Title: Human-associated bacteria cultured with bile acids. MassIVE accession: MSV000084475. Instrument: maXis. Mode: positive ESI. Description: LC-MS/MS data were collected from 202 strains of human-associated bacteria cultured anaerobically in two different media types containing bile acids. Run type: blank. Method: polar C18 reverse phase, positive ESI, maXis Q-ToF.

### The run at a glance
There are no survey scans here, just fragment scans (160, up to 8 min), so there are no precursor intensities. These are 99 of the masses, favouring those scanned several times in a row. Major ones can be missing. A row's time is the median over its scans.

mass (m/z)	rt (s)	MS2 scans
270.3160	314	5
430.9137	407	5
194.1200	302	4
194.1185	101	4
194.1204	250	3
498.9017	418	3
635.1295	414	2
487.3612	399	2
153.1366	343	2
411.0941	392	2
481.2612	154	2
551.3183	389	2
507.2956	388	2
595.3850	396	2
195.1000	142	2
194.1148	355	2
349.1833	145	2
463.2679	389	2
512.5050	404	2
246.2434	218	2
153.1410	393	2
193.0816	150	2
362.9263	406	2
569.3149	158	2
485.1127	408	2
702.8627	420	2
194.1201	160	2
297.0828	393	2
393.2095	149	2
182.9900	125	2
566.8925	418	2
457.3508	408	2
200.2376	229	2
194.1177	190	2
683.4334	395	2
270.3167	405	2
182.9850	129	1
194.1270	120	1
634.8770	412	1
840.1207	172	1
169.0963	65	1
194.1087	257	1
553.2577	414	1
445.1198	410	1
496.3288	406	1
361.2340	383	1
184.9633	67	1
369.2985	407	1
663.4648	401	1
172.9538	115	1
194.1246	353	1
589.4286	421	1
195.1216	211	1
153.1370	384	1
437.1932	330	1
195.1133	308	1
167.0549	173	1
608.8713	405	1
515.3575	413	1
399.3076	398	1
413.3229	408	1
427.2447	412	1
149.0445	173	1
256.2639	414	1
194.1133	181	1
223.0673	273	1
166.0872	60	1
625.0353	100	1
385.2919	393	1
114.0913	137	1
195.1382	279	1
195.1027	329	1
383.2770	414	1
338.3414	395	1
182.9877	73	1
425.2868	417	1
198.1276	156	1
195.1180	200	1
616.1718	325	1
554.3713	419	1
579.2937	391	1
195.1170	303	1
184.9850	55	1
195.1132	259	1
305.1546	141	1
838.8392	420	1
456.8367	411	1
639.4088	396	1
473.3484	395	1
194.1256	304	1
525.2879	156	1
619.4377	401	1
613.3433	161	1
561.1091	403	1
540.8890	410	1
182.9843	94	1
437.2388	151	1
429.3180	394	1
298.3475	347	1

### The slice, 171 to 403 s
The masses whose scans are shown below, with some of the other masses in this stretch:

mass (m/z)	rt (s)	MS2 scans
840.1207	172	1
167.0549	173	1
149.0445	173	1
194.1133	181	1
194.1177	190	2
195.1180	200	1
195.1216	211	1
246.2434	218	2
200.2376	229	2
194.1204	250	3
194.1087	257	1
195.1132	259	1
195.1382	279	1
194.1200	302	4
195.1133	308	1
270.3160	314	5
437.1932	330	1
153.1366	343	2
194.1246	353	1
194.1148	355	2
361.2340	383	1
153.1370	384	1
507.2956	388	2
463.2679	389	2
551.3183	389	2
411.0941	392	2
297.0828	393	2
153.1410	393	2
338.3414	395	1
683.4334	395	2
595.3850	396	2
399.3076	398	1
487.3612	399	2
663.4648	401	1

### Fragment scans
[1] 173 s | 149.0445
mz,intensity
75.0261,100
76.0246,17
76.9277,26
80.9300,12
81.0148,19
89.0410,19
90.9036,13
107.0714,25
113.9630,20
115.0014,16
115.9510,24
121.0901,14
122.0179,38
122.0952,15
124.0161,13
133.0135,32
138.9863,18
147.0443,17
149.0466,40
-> Tentative composition C6H13S2+. This scan alone may not settle the call. Some main peaks are unassigned, so the spectrum may be mixed.

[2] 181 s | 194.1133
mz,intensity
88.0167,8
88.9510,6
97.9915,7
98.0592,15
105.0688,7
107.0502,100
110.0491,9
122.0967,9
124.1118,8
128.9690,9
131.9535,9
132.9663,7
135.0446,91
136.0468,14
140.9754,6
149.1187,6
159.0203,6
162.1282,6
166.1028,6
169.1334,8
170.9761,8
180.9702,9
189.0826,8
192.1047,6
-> Fragments with one fitting formula: 124.1118 C8H14N+.

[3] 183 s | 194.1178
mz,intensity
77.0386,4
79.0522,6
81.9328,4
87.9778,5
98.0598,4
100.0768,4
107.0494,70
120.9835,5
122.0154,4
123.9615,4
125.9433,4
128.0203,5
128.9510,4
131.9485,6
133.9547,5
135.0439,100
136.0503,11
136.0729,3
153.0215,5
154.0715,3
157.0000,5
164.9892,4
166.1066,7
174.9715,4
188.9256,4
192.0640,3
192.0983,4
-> Composition C11H16NO2+; not identified further. This scan alone may not settle the call. Confidence 0.98.
Annotated peaks: 135.0439 = C8H7O2+ (C3H9N lost); 107.0494 = C7H7O+ (C4H9NO lost); 98.0598 = C5H8NO+ (C6H8O lost); 77.0386 = C6H5+

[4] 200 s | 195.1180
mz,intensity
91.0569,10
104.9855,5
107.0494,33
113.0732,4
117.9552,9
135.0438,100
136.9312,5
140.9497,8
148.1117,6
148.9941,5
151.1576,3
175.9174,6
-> Not annotated.

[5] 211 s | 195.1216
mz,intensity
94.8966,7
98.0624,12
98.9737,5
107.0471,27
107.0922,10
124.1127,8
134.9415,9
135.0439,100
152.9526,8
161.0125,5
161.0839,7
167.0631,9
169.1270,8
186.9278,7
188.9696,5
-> Tentative composition C11H16NO2+. The selected precursor is its M+1 isotope peak. Confidence 0.62.

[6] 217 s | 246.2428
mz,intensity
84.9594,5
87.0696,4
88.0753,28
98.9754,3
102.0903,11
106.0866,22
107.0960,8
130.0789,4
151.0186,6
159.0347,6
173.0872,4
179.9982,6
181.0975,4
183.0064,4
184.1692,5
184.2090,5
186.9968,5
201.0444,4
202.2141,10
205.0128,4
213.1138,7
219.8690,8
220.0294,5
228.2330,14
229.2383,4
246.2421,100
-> Ion C14H32NO2+, likely [M+H]+ of C14H31NO2; structure open.

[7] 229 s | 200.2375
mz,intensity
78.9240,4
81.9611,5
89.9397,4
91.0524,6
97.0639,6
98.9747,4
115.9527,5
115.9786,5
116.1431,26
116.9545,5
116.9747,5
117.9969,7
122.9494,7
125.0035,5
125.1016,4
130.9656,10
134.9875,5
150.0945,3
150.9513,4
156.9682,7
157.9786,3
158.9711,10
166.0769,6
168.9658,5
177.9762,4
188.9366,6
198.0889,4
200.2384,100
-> Composition C13H30N+; not identified further.

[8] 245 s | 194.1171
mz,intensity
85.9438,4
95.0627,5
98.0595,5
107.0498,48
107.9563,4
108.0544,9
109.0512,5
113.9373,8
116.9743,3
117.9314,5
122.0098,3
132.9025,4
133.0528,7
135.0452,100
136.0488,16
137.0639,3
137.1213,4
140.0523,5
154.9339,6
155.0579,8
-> Composition C11H16NO2+; not identified further. This scan alone may not settle the call.

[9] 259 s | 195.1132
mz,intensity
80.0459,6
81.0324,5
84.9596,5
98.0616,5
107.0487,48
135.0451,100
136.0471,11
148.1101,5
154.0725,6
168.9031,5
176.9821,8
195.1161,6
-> Composition C10H15N2O2+; not identified further. This scan alone may not settle the call.

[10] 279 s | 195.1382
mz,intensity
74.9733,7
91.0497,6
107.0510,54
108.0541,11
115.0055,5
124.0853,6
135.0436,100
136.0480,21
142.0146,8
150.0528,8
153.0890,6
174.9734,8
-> Tentative composition C12H19O2+. This scan alone may not settle the call. Some main peaks are unassigned, so the spectrum may be mixed.

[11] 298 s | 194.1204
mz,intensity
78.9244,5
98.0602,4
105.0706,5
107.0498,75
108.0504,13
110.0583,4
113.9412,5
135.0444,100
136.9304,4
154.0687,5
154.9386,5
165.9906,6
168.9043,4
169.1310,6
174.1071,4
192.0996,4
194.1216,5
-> Unassigned.

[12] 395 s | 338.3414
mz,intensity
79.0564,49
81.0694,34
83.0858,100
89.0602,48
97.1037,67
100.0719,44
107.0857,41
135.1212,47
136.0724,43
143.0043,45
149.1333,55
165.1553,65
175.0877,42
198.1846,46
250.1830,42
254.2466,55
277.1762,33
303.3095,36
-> Tentative composition C22H44NO+. Some main peaks are unassigned, so the spectrum may be mixed.

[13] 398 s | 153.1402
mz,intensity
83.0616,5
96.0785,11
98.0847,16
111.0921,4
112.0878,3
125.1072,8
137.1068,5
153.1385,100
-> Losses from the precursor: C3H6 to 111.0921. Fragments with one fitting formula: 125.1072 C7H13N2+, 111.0921 C6H11N2+.

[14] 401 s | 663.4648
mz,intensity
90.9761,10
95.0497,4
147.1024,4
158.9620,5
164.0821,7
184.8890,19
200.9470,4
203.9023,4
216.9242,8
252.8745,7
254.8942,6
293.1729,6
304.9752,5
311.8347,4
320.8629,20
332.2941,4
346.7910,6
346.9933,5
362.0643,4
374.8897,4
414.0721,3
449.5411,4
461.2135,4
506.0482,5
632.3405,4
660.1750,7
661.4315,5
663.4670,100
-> Fragments with one fitting formula: 147.1024 C7H15O3+, 95.0497 C6H7O+.

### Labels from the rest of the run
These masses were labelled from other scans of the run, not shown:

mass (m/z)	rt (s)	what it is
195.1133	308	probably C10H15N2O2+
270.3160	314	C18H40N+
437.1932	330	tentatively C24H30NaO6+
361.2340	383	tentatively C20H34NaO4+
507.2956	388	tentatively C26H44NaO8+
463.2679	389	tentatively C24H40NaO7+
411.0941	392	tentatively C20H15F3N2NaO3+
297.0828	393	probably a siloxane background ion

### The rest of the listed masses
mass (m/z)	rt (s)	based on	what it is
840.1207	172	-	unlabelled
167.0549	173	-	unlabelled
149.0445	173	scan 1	tentatively C6H13S2+ (the spectrum may be mixed)
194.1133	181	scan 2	unlabelled
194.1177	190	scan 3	probably C11H16NO2+
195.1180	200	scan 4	unlabelled
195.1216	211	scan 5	perhaps an isotope peak of C11H16NO2+
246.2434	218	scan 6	probably C14H31NO2 [M+H]+
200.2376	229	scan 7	probably C13H30N+
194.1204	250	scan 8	probably C11H16NO2+
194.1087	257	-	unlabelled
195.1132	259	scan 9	probably C10H15N2O2+
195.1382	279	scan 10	tentatively C12H19O2+ (the spectrum may be mixed)
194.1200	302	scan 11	unlabelled
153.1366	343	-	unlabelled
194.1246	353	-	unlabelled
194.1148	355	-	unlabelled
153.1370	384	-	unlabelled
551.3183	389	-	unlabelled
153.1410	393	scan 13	unlabelled
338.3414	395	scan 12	tentatively C22H44NO+ (the spectrum may be mixed)
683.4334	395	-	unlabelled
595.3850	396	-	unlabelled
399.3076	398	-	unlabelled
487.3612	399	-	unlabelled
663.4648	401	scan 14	unlabelled